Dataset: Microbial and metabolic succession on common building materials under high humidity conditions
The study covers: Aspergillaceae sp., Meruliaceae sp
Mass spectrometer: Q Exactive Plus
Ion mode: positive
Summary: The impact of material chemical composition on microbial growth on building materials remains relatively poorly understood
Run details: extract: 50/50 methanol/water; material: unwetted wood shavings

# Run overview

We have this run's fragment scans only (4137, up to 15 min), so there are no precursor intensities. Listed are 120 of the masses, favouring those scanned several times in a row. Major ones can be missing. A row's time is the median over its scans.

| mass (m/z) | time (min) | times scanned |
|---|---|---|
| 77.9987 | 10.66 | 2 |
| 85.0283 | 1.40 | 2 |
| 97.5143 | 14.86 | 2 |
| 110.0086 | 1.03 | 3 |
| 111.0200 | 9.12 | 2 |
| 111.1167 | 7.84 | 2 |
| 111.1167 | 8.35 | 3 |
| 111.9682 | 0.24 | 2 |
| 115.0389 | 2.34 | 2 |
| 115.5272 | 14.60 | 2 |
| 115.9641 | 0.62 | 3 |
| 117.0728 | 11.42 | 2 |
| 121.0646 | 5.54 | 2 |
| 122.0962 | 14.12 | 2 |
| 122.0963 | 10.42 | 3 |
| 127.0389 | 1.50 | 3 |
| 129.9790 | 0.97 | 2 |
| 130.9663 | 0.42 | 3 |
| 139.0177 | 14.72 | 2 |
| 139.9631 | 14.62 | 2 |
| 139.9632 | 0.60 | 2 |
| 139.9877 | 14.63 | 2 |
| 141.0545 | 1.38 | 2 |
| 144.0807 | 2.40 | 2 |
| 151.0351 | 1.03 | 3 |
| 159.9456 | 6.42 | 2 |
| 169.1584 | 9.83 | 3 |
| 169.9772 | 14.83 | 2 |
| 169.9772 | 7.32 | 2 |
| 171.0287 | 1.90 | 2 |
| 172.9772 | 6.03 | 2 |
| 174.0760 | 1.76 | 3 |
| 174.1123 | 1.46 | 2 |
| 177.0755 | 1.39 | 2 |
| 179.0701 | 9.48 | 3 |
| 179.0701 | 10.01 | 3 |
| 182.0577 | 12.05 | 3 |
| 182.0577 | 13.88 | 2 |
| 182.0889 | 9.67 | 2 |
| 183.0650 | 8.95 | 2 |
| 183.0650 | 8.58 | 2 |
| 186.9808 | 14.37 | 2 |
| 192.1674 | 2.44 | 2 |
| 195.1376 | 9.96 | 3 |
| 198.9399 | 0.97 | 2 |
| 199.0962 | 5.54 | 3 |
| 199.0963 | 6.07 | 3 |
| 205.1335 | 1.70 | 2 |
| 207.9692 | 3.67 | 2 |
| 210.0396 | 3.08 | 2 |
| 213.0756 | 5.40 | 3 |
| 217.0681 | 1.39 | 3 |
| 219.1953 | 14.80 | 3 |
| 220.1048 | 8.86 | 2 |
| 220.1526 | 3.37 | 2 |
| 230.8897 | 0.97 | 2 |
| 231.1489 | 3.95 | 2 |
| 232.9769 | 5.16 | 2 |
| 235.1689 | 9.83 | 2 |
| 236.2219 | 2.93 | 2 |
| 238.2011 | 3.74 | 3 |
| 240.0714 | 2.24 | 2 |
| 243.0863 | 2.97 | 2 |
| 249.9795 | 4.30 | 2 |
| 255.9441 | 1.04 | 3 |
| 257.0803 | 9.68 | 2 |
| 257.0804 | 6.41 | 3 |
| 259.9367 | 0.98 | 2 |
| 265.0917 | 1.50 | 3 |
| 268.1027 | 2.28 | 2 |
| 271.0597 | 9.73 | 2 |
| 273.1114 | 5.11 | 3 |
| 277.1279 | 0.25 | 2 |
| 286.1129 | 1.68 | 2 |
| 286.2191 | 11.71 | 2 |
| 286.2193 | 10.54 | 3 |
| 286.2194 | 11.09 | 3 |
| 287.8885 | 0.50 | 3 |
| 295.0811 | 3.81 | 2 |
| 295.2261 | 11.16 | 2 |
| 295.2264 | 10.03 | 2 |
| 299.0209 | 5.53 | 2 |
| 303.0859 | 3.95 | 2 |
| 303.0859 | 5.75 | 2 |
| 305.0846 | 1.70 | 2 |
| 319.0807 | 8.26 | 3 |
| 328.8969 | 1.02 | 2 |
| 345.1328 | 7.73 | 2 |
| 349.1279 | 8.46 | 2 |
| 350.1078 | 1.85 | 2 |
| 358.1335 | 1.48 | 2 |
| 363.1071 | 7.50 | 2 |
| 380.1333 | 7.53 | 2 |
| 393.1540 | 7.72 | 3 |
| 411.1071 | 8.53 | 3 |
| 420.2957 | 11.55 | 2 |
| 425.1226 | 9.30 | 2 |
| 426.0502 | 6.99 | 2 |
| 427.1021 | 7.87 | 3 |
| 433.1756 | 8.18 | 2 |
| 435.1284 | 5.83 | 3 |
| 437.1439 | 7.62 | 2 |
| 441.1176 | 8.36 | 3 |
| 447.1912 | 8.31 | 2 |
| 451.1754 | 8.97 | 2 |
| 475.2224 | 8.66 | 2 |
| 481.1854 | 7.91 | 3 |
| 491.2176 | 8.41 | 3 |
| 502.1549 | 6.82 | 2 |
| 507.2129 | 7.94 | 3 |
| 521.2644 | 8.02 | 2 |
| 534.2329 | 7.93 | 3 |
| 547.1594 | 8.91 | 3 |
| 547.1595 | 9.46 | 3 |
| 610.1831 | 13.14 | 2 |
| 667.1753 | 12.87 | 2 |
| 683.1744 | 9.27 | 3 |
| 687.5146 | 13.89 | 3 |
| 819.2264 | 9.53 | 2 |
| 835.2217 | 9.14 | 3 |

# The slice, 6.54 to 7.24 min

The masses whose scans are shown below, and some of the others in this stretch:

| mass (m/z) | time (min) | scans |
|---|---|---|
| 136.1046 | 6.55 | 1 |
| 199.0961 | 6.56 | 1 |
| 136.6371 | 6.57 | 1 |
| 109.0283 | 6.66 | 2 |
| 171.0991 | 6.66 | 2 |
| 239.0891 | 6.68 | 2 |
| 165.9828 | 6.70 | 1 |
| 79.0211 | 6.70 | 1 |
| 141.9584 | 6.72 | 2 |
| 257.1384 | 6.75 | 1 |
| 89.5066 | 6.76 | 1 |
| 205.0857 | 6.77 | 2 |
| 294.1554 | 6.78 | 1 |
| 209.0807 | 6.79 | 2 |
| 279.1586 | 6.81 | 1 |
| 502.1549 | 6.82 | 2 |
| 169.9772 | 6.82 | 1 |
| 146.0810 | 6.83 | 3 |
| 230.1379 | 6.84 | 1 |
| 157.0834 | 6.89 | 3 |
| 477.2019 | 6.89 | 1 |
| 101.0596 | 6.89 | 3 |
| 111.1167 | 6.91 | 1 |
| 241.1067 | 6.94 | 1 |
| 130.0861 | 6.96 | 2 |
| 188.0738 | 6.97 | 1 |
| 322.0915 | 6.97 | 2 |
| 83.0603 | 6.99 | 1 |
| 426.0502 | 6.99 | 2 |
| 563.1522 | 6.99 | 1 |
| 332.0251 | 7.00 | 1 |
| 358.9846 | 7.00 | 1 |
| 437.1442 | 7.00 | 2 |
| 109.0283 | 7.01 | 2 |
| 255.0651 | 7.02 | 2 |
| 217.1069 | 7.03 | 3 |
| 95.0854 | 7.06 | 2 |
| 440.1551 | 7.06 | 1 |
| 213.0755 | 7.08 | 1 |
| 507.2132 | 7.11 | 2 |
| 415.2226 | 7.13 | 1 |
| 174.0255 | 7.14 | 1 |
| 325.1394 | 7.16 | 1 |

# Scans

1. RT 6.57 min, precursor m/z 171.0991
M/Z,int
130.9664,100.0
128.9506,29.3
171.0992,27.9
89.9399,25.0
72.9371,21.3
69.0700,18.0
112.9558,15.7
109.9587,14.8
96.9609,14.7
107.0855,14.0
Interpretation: Composition C7H16NaO3+; not identified further. Another ion of the same compound would help confirm this. Some main peaks are unassigned, so the spectrum may be mixed.

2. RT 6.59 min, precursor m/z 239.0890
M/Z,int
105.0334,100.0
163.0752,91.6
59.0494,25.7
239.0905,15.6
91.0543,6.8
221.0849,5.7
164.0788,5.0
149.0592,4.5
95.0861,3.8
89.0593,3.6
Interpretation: [M+Na]+ of C10H16O5; best candidate, uncertain: Lactone G (AA-DEG), O=C1CCCCC(=O)OCCOCCO1. Another ion of the same compound would help confirm this. Confidence 0.57.
Annotated peaks:
59.0494 = C3H7O+ (C7H9NaO4 lost)
91.0543 = C7H7+
105.0334 = C7H5O+
149.0592 = C9H9O2+
163.0752 = C10H11O2+
239.0905 = precursor

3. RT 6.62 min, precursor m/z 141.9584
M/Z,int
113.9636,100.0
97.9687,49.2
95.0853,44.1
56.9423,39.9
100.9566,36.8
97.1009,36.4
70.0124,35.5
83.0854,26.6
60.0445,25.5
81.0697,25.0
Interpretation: Likely iron adduct ion: FeC3H4NO2+. Confidence 0.97.

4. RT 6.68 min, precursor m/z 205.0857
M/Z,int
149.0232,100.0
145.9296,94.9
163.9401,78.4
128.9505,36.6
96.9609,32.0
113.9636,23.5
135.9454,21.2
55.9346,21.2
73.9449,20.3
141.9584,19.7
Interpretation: Ion formula probably C12H13O3+. Some main peaks are unassigned, so the spectrum may be mixed.

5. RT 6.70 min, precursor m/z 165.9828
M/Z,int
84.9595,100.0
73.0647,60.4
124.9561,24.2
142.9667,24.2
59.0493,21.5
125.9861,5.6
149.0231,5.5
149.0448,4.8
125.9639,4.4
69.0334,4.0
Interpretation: Likely inorganic or metal-containing ion. This scan alone may not settle the call. Confidence 0.78.

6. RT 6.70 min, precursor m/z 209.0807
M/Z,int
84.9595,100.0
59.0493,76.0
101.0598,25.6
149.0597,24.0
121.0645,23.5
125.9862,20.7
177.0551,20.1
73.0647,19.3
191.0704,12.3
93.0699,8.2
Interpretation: Composition C11H13O4+; not identified further. Confidence 1.00.
Annotated peaks:
59.0493 = C3H7O+ (C8H6O3 lost)
73.0647 = C4H9O+ (C7H4O3 lost)
93.0699 = C7H9+ (C4H4O4 lost)
101.0598 = C5H9O2+ (C6H4O2 lost)
121.0645 = C8H9O+ (C3H4O3 lost)
149.0597 = C9H9O2+ (C2H4O2 lost)
177.0551 = C10H9O3+ (CH4O lost)
191.0704 = C11H11O3+ (H2O lost)
Ranked candidates for C11H12O4 [M+H]+:
Sinapaldehyde, COc1cc(C=CC=O)cc(OC)c1O (0.19)
Methyl ferulate, COC(=O)C=Cc1ccc(O)c(OC)c1 (0.06)
something else (0.75)

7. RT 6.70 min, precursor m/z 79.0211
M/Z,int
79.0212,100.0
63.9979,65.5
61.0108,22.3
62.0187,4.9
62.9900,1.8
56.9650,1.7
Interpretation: Best structure, with high confidence: Dimethyl sulfoxide, C[S+](C)[O-] (C2H6OS, [M+H]+). Confidence 0.90.
Annotated peaks:
61.0108 = C2H5S+ (H2O lost)
79.0212 = precursor
Ranked candidates for C2H6OS [M+H]+:
Dimethyl sulfoxide, C[S+](C)[O-] (0.90)
something else (0.10)

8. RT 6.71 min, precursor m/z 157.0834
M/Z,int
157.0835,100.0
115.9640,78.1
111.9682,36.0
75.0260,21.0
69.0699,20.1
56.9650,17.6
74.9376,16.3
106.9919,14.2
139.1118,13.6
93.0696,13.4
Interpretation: Composition C6H14NaO3+; not identified further. Another ion of the same compound would help confirm this. Some main peaks are unassigned, so the spectrum may be mixed.

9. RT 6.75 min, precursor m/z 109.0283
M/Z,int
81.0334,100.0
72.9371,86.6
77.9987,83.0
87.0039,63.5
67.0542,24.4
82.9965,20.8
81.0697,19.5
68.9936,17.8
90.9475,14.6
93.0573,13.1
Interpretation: Composition C6H5O2+; not identified further. May be an in-source fragment. Some main peaks are unassigned, so the spectrum may be mixed.

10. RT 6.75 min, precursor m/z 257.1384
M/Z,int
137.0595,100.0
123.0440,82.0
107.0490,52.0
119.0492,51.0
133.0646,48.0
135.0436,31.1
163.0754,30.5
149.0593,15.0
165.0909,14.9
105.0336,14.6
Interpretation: Ion formula probably C13H21O5+. Confidence 0.68.
Annotated peaks:
105.0336 = C7H5O+
107.0490 = C7H7O+ (C6H14O4 lost)
119.0492 = C8H7O+
123.0440 = C7H7O2+ (C6H14O3 lost)
133.0646 = C9H9O+
135.0436 = C8H7O2+
137.0595 = C8H9O2+ (C5H12O3 lost)
163.0754 = C10H11O2+
165.0909 = C10H13O2+ (C3H8O3 lost)
Ranked candidates for C13H20O5 [M+H]+:
2-[4-(3-Hydroxypropyl)-2-methoxyphenoxy]-1,3-propanediol, COc1cc(CCCO)ccc1OC(CO)CO (0.11)
1-methoxy-1-(2,4,5-trimethoxyphenyl)propan-2-ol, COc1cc(OC)c(C(OC)C(C)O)cc1OC (0.06)
something else (0.83)

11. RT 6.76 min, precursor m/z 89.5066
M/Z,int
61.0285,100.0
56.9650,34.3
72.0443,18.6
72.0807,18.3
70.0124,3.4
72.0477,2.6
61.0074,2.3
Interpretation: Formula: undetermined. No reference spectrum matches.

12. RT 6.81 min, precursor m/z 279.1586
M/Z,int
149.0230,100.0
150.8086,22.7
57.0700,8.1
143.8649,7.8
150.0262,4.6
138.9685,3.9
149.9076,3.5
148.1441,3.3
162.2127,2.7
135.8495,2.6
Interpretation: Ion C16H23O4+, likely [M+H]+ of C16H22O4; structure open. Confidence 0.86.
Annotated peaks:
57.0700 = C4H9+
149.0230 = C8H5O3+ (C8H18O lost)
Ranked candidates for C16H22O4 [M+H]+:
Dibutyl phthalate, CCCCOC(=O)c1ccccc1C(=O)OCCCC (0.44)
Diisobutyl phthalate, CC(C)COC(=O)c1ccccc1C(=O)OCC(C)C (0.09)
Octyl hydrogen phthalate, CCCCCCCCOC(=O)c1ccccc1C(=O)O (0.04)
something else (0.43)

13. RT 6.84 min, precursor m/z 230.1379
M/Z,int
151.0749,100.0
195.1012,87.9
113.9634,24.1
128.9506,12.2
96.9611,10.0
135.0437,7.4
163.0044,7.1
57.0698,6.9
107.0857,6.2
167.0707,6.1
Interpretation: Ion C11H20NO4+, likely [M+NH4]+ of C11H16O4; structure open. Confidence 0.91.
Annotated peaks:
57.0698 = C4H9+ (C7H11NO4 lost)
107.0857 = C8H11+ (C3H9NO4 lost)
135.0437 = C8H7O2+
151.0749 = C9H11O2+
167.0707 = C9H11O3+
195.1012 = C11H15O3+ (H2O + NH3 lost)

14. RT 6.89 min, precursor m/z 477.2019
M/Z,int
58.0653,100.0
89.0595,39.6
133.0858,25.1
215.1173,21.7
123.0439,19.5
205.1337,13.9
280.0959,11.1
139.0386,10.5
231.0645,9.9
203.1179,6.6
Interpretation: Ion C27H29N2O6+, likely [M+H]+ of C27H28N2O6; structure open. Confidence 0.84.
Annotated peaks:
58.0653 = C3H8N+
123.0439 = C7H7O2+
139.0386 = C7H7O3+
203.1179 = C12H15N2O+
205.1337 = C12H17N2O+
215.1173 = C13H15N2O+
231.0645 = C13H11O4+
280.0959 = C17H14NO3+ (C10H15NO3 lost)

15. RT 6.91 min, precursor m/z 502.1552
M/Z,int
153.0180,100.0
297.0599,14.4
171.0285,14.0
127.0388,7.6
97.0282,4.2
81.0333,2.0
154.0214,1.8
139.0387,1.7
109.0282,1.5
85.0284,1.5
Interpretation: Ion C21H28NO13+, likely [M+NH4]+ of C21H24O13; structure open. Confidence 0.99.
Annotated peaks:
97.0282 = C5H5O2+
127.0388 = C6H7O3+
153.0180 = C7H5O4+
171.0285 = C7H7O5+
297.0599 = C13H13O8+
Ranked candidates for C21H24O13 [M+NH4]+:
COc1cc(OC2OC(COC(=O)c3cc(O)c(O)c(O)c3)C(O)C(O)C2O)cc(O)c1OC (0.08)
COc1cc(OC2OC(COC(=O)c3cc(O)c(O)c(O)c3)C(O)C(O)C2O)cc(OC)c1O (0.03)
something else (0.89)

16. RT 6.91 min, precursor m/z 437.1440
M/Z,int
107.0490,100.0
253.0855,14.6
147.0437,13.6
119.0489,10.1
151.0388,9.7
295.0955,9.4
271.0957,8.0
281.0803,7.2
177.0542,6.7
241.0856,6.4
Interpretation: Ion C21H25O10+, likely [M+H]+ of C21H24O10; structure open. Confidence 0.97. Class: Linear 1,3-diarylpropanoids.
Annotated peaks:
107.0490 = C7H7O+
119.0489 = C8H7O+
147.0437 = C9H7O2+
151.0388 = C8H7O3+
177.0542 = C10H9O3+
241.0856 = C15H13O3+ (C6H12O7 lost)
253.0855 = C16H13O3+ (C5H12O7 lost)
271.0957 = C16H15O4+ (C5H10O6 lost)
295.0955 = C18H15O4+

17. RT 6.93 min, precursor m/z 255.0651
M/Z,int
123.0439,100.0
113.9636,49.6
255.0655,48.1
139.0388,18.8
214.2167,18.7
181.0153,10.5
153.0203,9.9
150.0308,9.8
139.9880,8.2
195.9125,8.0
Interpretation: Composition C15H11O4+; not identified further. Confidence 0.95.
Annotated peaks:
123.0439 = C7H7O2+ (C8H4O2 lost)
139.0388 = C7H7O3+ (C8H4O lost)
255.0655 = precursor

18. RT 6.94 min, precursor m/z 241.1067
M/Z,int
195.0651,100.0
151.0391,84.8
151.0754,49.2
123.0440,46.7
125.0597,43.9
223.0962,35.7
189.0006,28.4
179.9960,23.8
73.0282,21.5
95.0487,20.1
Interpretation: Ion C12H17O5+, likely [M+H]+ of C12H16O5; structure open. Confidence 0.94.
Annotated peaks:
73.0282 = C3H5O2+ (C9H12O3 lost)
95.0487 = C6H7O+ (C6H10O4 lost)
123.0440 = C7H7O2+ (C5H10O3 lost)
125.0597 = C7H9O2+ (C5H8O3 lost)
151.0391 = C8H7O3+ (C4H10O2 lost)
151.0754 = C9H11O2+ (C3H6O3 lost)
195.0651 = C10H11O4+ (C2H6O lost)
223.0962 = C12H15O4+ (H2O lost)

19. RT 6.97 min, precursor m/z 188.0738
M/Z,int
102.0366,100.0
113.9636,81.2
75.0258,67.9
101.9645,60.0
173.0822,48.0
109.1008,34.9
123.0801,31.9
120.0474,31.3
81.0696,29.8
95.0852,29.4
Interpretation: Fragments with one fitting formula: 123.0801 C8H11O+, 109.1008 C8H13+, 95.0852 C7H11+, 81.0696 C6H9+. Formula: undetermined. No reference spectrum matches.

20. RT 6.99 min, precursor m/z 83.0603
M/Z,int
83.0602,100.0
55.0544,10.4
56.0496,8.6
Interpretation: Ion C4H7N2+, likely [M+H]+ of C4H6N2; structure open.

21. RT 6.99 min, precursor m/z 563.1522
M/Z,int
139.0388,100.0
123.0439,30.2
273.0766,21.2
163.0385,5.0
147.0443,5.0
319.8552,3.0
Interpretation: Composition C30H27O11+; not identified further. Confidence 0.99.
Annotated peaks:
123.0439 = C7H7O2+
139.0388 = C7H7O3+
147.0443 = C9H7O2+
163.0385 = C9H7O3+
273.0766 = C15H13O5+

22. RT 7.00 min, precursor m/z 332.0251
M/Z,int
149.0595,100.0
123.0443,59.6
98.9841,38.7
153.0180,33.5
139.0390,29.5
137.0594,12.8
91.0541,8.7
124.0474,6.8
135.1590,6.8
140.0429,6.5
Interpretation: Fragments with one fitting formula: 123.0443 C7H7O2+, 91.0541 C7H7+. Ranked ion formulas (unconfirmed): C8H12N3NaO8P+, score 0.47. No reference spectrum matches.

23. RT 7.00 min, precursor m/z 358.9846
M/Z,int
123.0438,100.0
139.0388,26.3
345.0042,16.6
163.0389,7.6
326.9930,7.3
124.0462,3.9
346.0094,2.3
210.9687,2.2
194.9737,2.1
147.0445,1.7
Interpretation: Fragments with one fitting formula: 139.0388 C7H7O3+, 123.0438 C7H7O2+. Ranked ion formulas (unconfirmed): C10H8N4O7PS+, score 0.13. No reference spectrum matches.

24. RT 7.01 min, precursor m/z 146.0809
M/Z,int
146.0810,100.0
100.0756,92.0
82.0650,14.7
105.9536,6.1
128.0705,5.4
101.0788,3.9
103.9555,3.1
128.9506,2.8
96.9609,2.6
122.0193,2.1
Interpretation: Ion C6H12NO3+, likely [M+H]+ of C6H11NO3; structure open. Confidence 0.98.
Annotated peaks:
82.0650 = C5H8N+ (CH2O2 + H2O lost)
100.0756 = C5H10NO+ (CH2O2 lost)
128.0705 = C6H10NO2+ (H2O lost)
146.0810 = precursor
Ranked candidates for C6H11NO3 [M+H]+:
CN1CC(O)CC1C(=O)O (0.07)
O=C(O)C1CCC(O)CN1 (0.06)
something else (0.87)

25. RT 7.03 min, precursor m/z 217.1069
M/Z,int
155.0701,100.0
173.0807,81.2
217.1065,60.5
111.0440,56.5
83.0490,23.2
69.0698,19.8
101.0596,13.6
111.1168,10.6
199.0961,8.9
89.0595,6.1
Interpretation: Composition C10H17O5+; not identified further. Confidence 0.99.
Annotated peaks:
69.0698 = C5H9+ (C5H8O5 lost)
83.0490 = C5H7O+ (C5H10O4 lost)
89.0595 = C4H9O2+ (C6H8O3 lost)
101.0596 = C5H9O2+ (C5H8O3 lost)
111.0440 = C6H7O2+ (C4H10O3 lost)
111.1168 = C8H15+ (C2H2O5 lost)
155.0701 = C8H11O3+ (C2H6O2 lost)
173.0807 = C8H13O4+ (C2H4O lost)
199.0961 = C10H15O4+ (H2O lost)
217.1065 = precursor

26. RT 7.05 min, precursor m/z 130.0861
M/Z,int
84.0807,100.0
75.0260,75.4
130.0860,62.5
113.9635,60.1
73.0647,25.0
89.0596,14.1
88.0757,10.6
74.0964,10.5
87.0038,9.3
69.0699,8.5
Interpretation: Ion C6H12NO2+, likely [M+H]+ of C6H11NO2; structure open. Confidence 0.95.
Annotated peaks:
69.0699 = C5H9+ (CH3NO2 lost)
73.0647 = C4H9O+ (C2H3NO lost)
74.0964 = C4H12N+ (C2O2 lost)
84.0807 = C5H10N+ (CH2O2 lost)
88.0757 = C4H10NO+ (C2H2O lost)
89.0596 = C4H9O2+ (C2H3N lost)
130.0860 = precursor
Ranked candidates for C6H11NO2 [M+H]+:
Pipecolic acid, O=C(O)C1CCCCN1 (0.11)
cycloleucine, NC1(C(=O)O)CCCC1 (0.04)
something else (0.85)

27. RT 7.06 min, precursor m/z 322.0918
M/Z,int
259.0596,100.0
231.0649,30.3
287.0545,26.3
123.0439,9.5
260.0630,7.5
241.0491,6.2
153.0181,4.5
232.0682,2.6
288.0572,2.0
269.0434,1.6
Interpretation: Composition C15H16NO7+; not identified further. Confidence 0.99.
Annotated peaks:
123.0439 = C7H7O2+ (C8H9NO5 lost)
153.0181 = C7H5O4+ (C8H11NO3 lost)
231.0649 = C13H11O4+ (C2H5NO3 lost)
241.0491 = C14H9O4+
259.0596 = C14H11O5+ (CH5NO2 lost)
287.0545 = C15H11O6+ (H2O + NH3 lost)

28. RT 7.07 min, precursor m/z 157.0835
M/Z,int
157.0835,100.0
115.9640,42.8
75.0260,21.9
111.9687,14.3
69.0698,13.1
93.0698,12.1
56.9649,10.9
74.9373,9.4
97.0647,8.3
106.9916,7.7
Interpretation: Composition C6H14NaO3+; not identified further. Another ion of the same compound would help confirm this.

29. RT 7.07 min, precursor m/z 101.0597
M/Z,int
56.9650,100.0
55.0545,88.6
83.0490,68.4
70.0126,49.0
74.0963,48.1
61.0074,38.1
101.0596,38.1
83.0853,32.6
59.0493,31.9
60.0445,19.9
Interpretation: Losses from the precursor: H2O to 83.0490, C2H2O to 59.0493, CH2O2 to 55.0545. Fragments with one fitting formula: 83.0490 C5H7O+, 60.0445 C2H6NO+, 59.0493 C3H7O+, 55.0545 C4H7+. Formula: undetermined. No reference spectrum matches.

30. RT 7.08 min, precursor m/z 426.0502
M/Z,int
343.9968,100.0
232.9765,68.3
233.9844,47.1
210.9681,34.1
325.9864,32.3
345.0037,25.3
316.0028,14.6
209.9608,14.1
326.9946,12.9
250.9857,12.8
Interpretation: Formula: undetermined. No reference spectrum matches.

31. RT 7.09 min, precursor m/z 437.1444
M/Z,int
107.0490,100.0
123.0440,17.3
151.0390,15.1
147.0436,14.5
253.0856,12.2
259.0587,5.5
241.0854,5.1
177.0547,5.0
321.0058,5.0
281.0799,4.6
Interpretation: Tentatively Coatlin A, O=C(c1ccc(O)c(C2OC(CO)C(O)C(O)C2O)c1O)C(O)Cc1ccc(O)cc1 or a related isomer (C21H24O10, [M+H]+). Confidence 0.59.
Annotated peaks:
107.0490 = C7H7O+
123.0440 = C7H7O2+
147.0436 = C9H7O2+
151.0390 = C8H7O3+
177.0547 = C10H9O3+
241.0854 = C15H13O3+ (C6H12O7 lost)
253.0856 = C16H13O3+ (C5H12O7 lost)
259.0587 = C14H11O5+ (C7H14O5 lost)

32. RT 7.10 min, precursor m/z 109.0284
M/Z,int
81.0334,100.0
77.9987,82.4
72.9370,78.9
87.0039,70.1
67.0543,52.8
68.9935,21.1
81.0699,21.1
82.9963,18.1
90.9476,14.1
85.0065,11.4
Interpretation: Composition C6H5O2+; not identified further. Some main peaks are unassigned, so the spectrum may be mixed.

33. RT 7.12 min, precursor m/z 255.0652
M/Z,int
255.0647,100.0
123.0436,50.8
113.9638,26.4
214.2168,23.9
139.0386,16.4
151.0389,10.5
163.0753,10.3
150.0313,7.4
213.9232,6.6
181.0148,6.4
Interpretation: Composition C15H11O4+; not identified further.

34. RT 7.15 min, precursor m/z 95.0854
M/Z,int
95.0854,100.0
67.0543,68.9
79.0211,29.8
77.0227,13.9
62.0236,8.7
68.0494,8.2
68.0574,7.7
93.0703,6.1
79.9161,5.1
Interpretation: Composition C7H11+; not identified further. May be an in-source fragment. Confidence 1.00.
Annotated peaks:
67.0543 = C5H7+ (C2H4 lost)
95.0854 = precursor

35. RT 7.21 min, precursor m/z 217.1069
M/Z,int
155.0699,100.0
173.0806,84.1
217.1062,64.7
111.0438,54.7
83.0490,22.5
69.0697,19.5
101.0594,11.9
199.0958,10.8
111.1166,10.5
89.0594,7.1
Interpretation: Composition C10H17O5+; not identified further. Confidence 0.99.
Annotated peaks:
69.0697 = C5H9+ (C5H8O5 lost)
83.0490 = C5H7O+ (C5H10O4 lost)
89.0594 = C4H9O2+ (C6H8O3 lost)
101.0594 = C5H9O2+ (C5H8O3 lost)
111.0438 = C6H7O2+ (C4H10O3 lost)
111.1166 = C8H15+ (C2H2O5 lost)
155.0699 = C8H11O3+ (C2H6O2 lost)
173.0806 = C8H13O4+ (C2H4O lost)
199.0958 = C10H15O4+ (H2O lost)
217.1062 = precursor

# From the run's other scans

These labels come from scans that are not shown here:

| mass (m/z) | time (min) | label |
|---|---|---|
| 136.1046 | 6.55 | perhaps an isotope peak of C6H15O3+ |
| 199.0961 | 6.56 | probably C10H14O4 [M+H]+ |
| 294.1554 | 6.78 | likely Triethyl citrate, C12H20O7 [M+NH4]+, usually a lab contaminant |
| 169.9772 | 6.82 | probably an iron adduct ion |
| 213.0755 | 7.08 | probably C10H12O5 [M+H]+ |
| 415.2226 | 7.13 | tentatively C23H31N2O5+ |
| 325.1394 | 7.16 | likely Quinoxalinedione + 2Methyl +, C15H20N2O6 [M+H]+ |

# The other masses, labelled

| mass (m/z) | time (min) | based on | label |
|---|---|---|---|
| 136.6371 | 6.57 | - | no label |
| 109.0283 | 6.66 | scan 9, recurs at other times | probably C6H5O2+ (the spectrum may be mixed) (perhaps background, or a peak's tail) |
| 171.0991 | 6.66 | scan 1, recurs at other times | probably C7H16NaO3+ (the spectrum may be mixed) (perhaps background, or a peak's tail) |
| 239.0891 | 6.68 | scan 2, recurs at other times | tentatively Lactone G (AA-DEG), C10H16O5 [M+Na]+, usually a lab contaminant (perhaps background, or a peak's tail) |
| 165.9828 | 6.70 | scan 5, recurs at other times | probably an inorganic or metal-containing ion (perhaps background, or a peak's tail) |
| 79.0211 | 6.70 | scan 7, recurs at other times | Dimethyl sulfoxide, C2H6OS [M+H]+, usually a lab contaminant (perhaps background, or a peak's tail) |
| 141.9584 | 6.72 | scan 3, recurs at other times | probably an iron adduct ion (perhaps background, or a peak's tail) |
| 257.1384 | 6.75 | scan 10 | tentatively C13H21O5+ |
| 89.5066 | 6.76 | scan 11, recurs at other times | no label (perhaps background, or a peak's tail) |
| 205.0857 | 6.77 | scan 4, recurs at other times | tentatively C12H13O3+ (the spectrum may be mixed) (perhaps background, or a peak's tail) |
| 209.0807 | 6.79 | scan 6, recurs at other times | C11H13O4+ (perhaps background, or a peak's tail) |
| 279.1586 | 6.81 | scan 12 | probably C16H22O4 [M+H]+ |
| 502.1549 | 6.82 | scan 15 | probably C21H24O13 [M+NH4]+ |
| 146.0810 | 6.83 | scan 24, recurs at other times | probably C6H11NO3 [M+H]+ (perhaps background, or a peak's tail) |
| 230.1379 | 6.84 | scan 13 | probably C11H16O4 [M+NH4]+ |
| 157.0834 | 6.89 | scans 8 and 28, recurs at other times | probably C6H14NaO3+ (the spectrum may be mixed) (perhaps background, or a peak's tail) |
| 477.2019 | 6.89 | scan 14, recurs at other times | probably C27H28N2O6 [M+H]+ (perhaps background, or a peak's tail) |
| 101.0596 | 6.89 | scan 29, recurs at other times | no label (perhaps background, or a peak's tail) |
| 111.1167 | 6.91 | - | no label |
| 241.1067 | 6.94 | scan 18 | probably C12H16O5 [M+H]+ |
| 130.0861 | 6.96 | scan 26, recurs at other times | probably C6H11NO2 [M+H]+ (perhaps background, or a peak's tail) |
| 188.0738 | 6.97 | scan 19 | no label |
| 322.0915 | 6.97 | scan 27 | C15H16NO7+ |
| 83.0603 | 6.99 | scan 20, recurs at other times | probably C4H6N2 [M+H]+ (perhaps background, or a peak's tail) |
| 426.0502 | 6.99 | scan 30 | no label |
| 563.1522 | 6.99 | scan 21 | C30H27O11+ |
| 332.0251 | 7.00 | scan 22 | no label |
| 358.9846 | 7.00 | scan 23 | no label |
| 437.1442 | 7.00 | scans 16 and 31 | tentatively Coatlin A or an isomer, C21H24O10 [M+H]+ |
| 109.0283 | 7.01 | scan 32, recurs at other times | probably C6H5O2+ (the spectrum may be mixed) (perhaps background, or a peak's tail) |
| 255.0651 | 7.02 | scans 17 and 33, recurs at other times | C15H11O4+ (perhaps background, or a peak's tail) |
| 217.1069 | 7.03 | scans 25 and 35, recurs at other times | C10H17O5+ (perhaps background, or a peak's tail) |
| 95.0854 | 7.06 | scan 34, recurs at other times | C7H11+ (perhaps background, or a peak's tail) |
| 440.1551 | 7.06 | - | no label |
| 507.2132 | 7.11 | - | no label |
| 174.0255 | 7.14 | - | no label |